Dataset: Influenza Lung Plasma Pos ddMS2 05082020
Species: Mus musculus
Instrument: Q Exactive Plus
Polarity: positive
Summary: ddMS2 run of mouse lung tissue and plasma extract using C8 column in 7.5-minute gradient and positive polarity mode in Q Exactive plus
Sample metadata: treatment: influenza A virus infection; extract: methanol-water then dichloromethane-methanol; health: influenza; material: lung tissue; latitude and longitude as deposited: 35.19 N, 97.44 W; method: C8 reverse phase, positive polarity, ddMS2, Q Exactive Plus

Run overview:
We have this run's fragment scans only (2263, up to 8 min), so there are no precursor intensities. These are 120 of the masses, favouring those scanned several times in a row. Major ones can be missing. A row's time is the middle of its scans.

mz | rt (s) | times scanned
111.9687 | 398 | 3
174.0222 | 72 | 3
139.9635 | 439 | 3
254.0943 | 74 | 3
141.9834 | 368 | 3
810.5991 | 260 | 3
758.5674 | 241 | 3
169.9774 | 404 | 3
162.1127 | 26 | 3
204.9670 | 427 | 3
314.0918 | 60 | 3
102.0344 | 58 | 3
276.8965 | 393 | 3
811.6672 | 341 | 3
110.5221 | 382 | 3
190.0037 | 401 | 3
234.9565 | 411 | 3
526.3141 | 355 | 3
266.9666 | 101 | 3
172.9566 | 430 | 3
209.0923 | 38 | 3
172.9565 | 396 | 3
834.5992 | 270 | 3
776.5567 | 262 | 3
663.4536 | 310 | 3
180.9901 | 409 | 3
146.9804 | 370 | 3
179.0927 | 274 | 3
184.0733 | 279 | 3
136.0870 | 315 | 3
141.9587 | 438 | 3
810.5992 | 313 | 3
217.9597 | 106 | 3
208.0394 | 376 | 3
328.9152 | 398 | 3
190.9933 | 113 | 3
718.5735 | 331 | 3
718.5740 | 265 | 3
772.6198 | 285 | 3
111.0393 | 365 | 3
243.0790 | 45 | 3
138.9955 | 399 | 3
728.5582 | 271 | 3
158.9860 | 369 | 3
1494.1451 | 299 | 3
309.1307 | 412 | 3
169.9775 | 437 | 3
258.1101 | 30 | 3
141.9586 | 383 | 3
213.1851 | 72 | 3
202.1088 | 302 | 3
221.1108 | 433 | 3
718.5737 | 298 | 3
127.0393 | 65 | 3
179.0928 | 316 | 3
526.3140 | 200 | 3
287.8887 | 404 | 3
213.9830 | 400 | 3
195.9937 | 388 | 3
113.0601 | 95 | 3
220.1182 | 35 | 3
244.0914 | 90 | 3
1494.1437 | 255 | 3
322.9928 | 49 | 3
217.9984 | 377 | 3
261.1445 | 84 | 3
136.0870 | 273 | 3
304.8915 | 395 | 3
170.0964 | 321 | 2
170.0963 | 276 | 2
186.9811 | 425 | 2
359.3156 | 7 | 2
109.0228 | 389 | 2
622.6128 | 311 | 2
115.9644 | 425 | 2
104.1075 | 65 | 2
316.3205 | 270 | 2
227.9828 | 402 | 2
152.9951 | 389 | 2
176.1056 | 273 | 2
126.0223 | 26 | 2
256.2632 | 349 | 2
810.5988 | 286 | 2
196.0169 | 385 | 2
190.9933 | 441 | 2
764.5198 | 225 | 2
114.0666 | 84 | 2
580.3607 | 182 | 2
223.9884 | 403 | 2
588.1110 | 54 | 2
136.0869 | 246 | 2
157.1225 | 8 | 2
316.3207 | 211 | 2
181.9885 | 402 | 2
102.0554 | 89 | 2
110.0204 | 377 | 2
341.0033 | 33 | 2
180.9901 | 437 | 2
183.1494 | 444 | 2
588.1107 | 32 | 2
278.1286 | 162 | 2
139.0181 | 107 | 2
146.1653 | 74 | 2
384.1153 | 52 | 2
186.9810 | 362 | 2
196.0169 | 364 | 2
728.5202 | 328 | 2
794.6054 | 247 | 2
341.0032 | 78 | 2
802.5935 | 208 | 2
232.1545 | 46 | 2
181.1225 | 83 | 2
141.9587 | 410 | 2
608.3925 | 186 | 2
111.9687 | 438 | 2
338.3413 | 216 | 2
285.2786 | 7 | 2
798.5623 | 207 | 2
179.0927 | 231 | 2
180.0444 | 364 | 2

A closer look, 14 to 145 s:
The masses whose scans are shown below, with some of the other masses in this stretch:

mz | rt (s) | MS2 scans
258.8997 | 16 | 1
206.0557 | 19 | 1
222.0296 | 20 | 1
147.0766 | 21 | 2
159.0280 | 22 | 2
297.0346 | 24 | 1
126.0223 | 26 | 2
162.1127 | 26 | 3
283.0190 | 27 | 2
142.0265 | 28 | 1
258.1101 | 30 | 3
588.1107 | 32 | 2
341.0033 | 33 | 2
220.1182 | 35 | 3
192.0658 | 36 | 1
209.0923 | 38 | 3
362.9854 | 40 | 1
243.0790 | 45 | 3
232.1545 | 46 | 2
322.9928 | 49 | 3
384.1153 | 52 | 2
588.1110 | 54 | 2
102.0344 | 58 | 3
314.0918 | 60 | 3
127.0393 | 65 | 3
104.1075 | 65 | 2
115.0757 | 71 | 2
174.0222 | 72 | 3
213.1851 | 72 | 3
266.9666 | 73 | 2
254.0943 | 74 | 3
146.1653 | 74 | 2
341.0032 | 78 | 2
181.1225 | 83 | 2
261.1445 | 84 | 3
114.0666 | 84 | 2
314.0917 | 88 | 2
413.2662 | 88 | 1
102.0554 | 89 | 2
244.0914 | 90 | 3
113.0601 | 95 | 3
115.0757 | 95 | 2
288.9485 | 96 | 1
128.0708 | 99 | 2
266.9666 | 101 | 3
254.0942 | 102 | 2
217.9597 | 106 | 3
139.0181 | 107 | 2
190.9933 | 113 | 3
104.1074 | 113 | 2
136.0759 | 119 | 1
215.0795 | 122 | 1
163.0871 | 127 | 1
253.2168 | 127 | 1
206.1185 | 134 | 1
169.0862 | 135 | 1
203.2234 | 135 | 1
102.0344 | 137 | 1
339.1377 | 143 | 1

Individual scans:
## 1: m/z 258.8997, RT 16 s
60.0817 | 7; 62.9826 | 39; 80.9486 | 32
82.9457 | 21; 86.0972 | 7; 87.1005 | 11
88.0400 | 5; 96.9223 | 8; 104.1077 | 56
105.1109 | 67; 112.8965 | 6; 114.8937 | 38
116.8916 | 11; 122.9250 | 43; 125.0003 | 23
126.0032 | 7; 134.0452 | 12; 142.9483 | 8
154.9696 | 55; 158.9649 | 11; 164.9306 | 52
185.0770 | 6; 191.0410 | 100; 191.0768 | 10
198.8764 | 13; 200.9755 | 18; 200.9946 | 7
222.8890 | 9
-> Likely inorganic or metal-containing ion. A better scan would help confirm this.

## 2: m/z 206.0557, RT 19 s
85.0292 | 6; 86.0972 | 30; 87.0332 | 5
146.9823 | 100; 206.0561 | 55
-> Likely Phosphocholine, C[N+](C)(C)CCOP(=O)([O-])O (C5H14NO4P, [M+Na]+). Likely class: Organic phosphoric acids and derivatives.
Ranked candidates for C5H14NO4P [M+Na]+: Phosphocholine, C[N+](C)(C)CCOP(=O)([O-])O: 0.90; not listed: 0.10
Assigned peaks: 86.0972 C5H12N+; 146.9823 C2H5NaO4P+; 206.0561 C5H14NNaO4P+ precursor

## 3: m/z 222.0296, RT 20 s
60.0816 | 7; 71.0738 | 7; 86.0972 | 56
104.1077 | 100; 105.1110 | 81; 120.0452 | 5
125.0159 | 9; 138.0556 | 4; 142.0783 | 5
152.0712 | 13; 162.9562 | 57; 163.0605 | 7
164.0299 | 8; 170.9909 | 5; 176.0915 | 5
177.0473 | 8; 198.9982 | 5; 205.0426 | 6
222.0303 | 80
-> Appears at about the same time as scan 2, and the two masses fit one molecule, C5H14NO4P, as [M+Na]+ there and [M+K]+ here. Tentatively Phosphocholine, C[N+](C)(C)CCOP(=O)([O-])O (C5H14NO4P, [M+K]+). This spectrum alone may not be enough to confirm it.
Ranked candidates for C5H14NO4P [M+K]+: Phosphocholine, C[N+](C)(C)CCOP(=O)([O-])O: 0.56; not listed: 0.44
Assigned peaks: 60.0816 C3H10N+; 86.0972 C5H12N+; 104.1077 C5H14NO+; 162.9562 C2H5KO4P+; 222.0303 C5H14KNO4P+ precursor

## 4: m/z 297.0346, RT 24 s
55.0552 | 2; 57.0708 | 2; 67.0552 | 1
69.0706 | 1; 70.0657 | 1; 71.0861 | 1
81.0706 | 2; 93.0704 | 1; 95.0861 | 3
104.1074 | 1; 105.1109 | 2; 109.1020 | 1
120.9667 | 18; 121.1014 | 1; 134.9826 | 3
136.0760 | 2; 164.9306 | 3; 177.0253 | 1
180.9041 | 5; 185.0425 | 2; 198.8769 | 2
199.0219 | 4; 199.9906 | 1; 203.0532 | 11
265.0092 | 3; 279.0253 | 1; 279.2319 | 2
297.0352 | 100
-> Ion C7H15NaO9P+, likely [M+Na]+ of C7H15O9P; structure open.

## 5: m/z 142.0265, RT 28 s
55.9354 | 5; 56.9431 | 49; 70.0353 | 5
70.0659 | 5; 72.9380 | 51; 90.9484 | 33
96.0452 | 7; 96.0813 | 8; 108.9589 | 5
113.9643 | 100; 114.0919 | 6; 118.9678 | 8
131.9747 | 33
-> Likely inorganic or metal-containing ion.

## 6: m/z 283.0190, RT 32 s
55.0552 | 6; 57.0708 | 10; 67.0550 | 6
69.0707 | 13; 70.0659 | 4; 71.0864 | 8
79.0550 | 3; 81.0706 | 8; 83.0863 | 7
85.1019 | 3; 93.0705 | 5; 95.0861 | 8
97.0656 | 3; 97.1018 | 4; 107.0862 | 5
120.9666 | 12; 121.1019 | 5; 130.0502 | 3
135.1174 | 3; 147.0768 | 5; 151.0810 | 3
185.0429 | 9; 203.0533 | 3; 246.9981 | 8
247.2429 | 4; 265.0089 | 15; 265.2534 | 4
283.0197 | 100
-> Precursor loses H2O to 265.0089, HPO3 to 203.0533, H3PO4 to 185.0429, C6H10O5 to 120.9666. Small ions: 81.0706 C6H9+, 79.0550 C6H7+, 71.0864 C5H11+, 70.0659 C4H8N+, 69.0707 C5H9+, 67.0550 C5H7+, 57.0708 C4H9+, 55.0552 C4H7+. Formula: undetermined. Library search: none.

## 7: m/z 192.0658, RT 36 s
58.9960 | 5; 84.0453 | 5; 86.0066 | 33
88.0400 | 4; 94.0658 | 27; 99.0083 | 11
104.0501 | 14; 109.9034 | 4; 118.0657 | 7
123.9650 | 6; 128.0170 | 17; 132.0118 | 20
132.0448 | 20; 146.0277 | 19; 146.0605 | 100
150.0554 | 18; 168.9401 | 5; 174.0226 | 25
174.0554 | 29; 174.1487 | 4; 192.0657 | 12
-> Ion C10H10NO3+, likely [M+H]+ of C10H9NO3; structure open.
Assigned peaks: 84.0453 C4H6NO+; 88.0400 C3H6NO2+; 94.0658 C6H8N+; 99.0083 C4H3O3+; 104.0501 C7H6N+; 118.0657 C8H8N+; 132.0448 C8H6NO+; 146.0605 C9H8NO+; 150.0554 C8H8NO2+; 174.0554 C10H8NO2+; 192.0657 C10H10NO3+ precursor

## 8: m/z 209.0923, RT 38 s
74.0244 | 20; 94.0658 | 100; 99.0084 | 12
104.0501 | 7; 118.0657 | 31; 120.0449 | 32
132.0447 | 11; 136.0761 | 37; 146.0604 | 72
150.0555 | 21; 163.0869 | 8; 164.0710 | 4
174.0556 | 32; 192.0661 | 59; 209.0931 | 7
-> Neutral formula C10H12N2O3 ([M+H]+); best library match Kynurenine, SMILES Nc1ccccc1C(=O)CC(N)C(=O)O. (Organooxygen compounds).
Assigned peaks: 74.0244 C2H4NO2+; 94.0658 C6H8N+ (*c1ccccc1N); 99.0084 C4H3O3+; 104.0501 C7H6N+; 118.0657 C8H8N+; 120.0449 C7H6NO+ (*C(=O)c1ccccc1N); 132.0447 C8H6NO+; 136.0761 C8H10NO+ (*CC(=O)c1ccccc1N); 146.0604 C9H8NO+; 150.0555 C8H8NO2+; 163.0869 C9H11N2O+; 164.0710 C9H10NO2+; 174.0556 C10H8NO2+; 192.0661 C10H10NO3+; 209.0931 C10H13N2O3+ precursor

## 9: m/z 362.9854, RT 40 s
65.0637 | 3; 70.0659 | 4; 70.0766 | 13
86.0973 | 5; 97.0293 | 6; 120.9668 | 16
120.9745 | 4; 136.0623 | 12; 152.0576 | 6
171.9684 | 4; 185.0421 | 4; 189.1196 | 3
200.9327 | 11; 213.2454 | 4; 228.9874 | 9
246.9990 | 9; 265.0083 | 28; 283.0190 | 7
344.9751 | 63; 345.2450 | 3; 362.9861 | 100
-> The ion is C6H14NaO12P2+. A better scan would help confirm this.

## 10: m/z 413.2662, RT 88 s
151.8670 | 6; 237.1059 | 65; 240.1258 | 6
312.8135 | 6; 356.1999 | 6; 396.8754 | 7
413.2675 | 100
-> The ion is C24H38NaO4+. A better scan would help confirm this.

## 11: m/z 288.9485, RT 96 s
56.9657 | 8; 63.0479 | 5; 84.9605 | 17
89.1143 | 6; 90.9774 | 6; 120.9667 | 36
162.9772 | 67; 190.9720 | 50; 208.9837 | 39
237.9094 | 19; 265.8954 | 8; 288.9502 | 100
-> Likely 2,3-Bisphosphoglyceric acid, O=C(O)C(COP(=O)(O)O)OP(=O)(O)O (C3H8O10P2, [M+Na]+).
Ranked candidates for C3H8O10P2 [M+Na]+: 2,3-Bisphosphoglyceric acid, O=C(O)C(COP(=O)(O)O)OP(=O)(O)O: 0.80; 1,3-Bisphosphoglyceric acid, O=C(OP(=O)(O)O)C(O)COP(=O)(O)O: 0.08; not listed: 0.12
Assigned peaks: 162.9772 C2H5NaO5P+; 190.9720 C3H5NaO6P+; 208.9837 C3H7NaO7P+; 288.9502 C3H8NaO10P2+ precursor

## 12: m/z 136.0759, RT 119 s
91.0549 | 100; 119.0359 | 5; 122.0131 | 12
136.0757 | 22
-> The ion is C8H10NO+. A better scan would help confirm this.
Assigned peaks: 91.0549 C7H7+; 136.0757 C8H10NO+ precursor

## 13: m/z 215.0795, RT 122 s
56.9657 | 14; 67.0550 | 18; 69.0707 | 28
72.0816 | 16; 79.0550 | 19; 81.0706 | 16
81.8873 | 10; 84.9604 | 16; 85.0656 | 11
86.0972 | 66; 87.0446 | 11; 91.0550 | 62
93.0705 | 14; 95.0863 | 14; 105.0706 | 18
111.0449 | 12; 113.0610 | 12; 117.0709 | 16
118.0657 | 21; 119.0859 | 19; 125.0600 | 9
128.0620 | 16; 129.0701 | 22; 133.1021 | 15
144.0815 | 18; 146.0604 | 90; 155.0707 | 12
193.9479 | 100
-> Small ions: 144.0815 C10H10N+, 119.0859 C9H11+, 118.0657 C8H8N+, 117.0709 C9H9+, 113.0610 C6H9O2+, 111.0449 C6H7O2+, 105.0706 C8H9+, 95.0863 C7H11+, 93.0705 C7H9+, 91.0550 C7H7+, 87.0446 C4H7O2+, 85.0656 C5H9O+, 81.0706 C6H9+, 79.0550 C6H7+, 72.0816 C4H10N+, 69.0707 C5H9+, 67.0550 C5H7+. Formula: undetermined. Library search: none.

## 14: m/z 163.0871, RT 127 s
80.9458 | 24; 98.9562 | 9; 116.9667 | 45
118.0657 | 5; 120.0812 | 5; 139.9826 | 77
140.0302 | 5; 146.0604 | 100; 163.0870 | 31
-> The ion is C9H11N2O+. Much of the strong signal is not assigned to this ion.

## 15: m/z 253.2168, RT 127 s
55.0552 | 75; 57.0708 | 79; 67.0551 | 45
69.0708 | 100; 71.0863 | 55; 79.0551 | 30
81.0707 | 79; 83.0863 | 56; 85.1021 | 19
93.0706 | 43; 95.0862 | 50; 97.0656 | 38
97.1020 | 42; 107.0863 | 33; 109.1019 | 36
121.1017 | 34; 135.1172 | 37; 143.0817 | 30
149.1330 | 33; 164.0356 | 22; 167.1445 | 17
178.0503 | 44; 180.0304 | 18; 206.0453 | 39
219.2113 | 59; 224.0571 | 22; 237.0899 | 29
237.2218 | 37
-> Small ions: 167.1445 C11H19O+, 149.1330 C11H17+, 135.1172 C10H15+, 121.1017 C9H13+, 109.1019 C8H13+, 107.0863 C8H11+, 97.1020 C7H13+, 97.0656 C6H9O+, 95.0862 C7H11+, 93.0706 C7H9+, 85.1021 C6H13+, 83.0863 C6H11+, 81.0707 C6H9+, 79.0551 C6H7+, 71.0863 C5H11+, 69.0708 C5H9+, 67.0551 C5H7+, 57.0708 C4H9+, 55.0552 C4H7+. Formula: undetermined. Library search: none.

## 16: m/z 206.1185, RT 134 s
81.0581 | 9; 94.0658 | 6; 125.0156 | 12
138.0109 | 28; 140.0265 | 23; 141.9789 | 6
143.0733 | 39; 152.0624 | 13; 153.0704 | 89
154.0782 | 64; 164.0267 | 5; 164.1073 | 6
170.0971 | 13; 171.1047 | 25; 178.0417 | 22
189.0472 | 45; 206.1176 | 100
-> Small ions: 94.0658 C6H8N+. Formula: undetermined. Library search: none.

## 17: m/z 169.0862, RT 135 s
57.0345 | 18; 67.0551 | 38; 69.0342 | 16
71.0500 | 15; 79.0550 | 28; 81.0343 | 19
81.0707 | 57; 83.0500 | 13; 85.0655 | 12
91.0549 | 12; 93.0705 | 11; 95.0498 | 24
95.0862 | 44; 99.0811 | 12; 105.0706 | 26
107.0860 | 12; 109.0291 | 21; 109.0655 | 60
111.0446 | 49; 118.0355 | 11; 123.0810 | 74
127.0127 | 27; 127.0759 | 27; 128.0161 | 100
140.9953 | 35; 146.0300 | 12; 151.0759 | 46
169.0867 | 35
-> The ion is C9H13O3+.
Assigned peaks: 57.0345 C3H5O+; 67.0551 C5H7+; 69.0342 C4H5O+; 71.0500 C4H7O+; 79.0550 C6H7+; 81.0343 C5H5O+; 81.0707 C6H9+; 83.0500 C5H7O+; 85.0655 C5H9O+; 91.0549 C7H7+; 93.0705 C7H9+; 95.0498 C6H7O+; 95.0862 C7H11+; 99.0811 C6H11O+; 105.0706 C8H9+; 107.0860 C8H11+; 109.0291 C6H5O2+; 109.0655 C7H9O+; 111.0446 C6H7O2+; 123.0810 C8H11O+; 127.0759 C7H11O2+; 151.0759 C9H11O2+; 169.0867 C9H13O3+ precursor

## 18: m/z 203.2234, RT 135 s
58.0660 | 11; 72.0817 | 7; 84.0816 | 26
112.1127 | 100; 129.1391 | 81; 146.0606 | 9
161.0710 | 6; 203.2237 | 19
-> The ion is C10H27N4+. Likely class: Organonitrogen compounds.
Assigned peaks: 58.0660 C3H8N+; 72.0817 C4H10N+; 84.0816 C5H10N+; 129.1391 C7H17N2+; 203.2237 C10H27N4+ precursor

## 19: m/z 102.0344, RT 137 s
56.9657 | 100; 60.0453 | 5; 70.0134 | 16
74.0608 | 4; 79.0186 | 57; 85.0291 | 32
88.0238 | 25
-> Formula: undetermined. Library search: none.

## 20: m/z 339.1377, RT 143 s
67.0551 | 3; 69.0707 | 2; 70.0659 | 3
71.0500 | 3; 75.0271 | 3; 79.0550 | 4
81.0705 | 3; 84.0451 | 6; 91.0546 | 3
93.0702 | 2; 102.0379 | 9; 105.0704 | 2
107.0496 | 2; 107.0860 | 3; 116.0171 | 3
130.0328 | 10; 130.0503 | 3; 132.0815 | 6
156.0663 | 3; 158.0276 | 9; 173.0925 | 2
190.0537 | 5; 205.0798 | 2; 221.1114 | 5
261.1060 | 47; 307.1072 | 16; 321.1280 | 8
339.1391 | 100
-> Small ions: 132.0815 C9H10N+, 130.0503 C5H8NO3+, 107.0860 C8H11+, 91.0546 C7H7+, 84.0451 C4H6NO+, 81.0705 C6H9+, 79.0550 C6H7+, 71.0500 C4H7O+, 70.0659 C4H8N+, 67.0551 C5H7+. Formula: undetermined. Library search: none.

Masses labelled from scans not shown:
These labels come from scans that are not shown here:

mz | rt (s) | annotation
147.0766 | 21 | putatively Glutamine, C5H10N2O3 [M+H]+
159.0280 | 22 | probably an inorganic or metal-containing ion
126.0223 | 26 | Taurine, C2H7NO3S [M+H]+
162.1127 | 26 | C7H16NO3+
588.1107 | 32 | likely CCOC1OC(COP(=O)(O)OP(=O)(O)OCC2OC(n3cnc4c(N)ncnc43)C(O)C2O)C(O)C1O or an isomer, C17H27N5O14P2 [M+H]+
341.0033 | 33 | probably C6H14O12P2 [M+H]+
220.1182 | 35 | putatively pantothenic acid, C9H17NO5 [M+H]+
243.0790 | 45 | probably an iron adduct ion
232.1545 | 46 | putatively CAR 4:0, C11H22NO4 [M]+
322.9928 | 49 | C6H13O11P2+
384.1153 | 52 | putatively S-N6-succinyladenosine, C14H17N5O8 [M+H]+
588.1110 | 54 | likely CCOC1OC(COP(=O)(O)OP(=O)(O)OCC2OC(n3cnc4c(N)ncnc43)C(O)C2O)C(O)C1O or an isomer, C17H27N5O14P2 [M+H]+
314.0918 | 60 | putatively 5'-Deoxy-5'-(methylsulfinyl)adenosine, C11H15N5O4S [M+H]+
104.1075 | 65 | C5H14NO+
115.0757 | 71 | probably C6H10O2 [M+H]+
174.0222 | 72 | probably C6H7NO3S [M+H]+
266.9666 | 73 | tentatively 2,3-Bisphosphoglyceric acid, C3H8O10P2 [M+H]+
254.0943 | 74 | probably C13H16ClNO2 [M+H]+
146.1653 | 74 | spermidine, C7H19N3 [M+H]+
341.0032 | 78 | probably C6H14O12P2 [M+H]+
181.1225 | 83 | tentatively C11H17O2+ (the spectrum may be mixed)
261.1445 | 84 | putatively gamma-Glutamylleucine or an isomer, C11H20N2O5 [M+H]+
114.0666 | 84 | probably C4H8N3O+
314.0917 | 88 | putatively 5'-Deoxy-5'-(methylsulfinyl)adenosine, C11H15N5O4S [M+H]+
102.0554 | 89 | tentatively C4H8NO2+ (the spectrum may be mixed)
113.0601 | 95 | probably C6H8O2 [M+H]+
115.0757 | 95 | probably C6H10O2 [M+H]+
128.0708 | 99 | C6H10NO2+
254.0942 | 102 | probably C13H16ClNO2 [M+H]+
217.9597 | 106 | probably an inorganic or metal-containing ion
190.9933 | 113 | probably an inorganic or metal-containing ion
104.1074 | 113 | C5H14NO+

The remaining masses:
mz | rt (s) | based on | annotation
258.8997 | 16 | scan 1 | probably an inorganic or metal-containing ion
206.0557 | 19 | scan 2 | likely Phosphocholine, C5H14NO4P [M+Na]+
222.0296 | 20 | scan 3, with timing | probably [M+K]+ of the molecule that gives 206.0557 (likely Phosphocholine)
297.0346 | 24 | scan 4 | probably C7H15O9P [M+Na]+
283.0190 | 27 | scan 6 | not assigned
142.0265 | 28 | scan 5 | probably an inorganic or metal-containing ion
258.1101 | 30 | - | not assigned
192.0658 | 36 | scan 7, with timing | probably [M+H-NH3]+ of the molecule that gives 209.0923 (putatively Kynurenine)
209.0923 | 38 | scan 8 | putatively Kynurenine, C10H12N2O3 [M+H]+
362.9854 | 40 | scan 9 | probably C6H14NaO12P2+
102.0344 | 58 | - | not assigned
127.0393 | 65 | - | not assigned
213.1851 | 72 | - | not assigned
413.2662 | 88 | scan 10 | probably C24H38NaO4+
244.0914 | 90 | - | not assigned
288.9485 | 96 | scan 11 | likely 2,3-Bisphosphoglyceric acid, C3H8O10P2 [M+Na]+
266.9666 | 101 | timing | probably [M+H]+ of the molecule that gives 288.9485 (likely 2,3-Bisphosphoglyceric acid)
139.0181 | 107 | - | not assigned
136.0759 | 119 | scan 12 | probably C8H10NO+
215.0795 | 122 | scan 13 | not assigned
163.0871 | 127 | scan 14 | probably C9H11N2O+ (the spectrum may be mixed)
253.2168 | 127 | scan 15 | not assigned
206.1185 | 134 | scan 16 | not assigned
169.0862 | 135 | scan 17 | C9H13O3+
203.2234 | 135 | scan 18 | C10H27N4+
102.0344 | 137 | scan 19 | not assigned
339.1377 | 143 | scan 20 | not assigned

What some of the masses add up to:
- At 19 s, 2 masses probably come from one molecule, likely Phosphocholine (C5H14NO4P): 206.0557 [M+Na]+ and 222.0296 [M+K]+.
- At 38 s, 2 masses probably come from one molecule, putatively Kynurenine (C10H12N2O3): 209.0923 [M+H]+ and 192.0658 [M+H-NH3]+.
- At 96 s, 2 masses probably come from one molecule, likely 2,3-Bisphosphoglyceric acid (C3H8O10P2): 288.9485 [M+Na]+ and 266.9666 [M+H]+.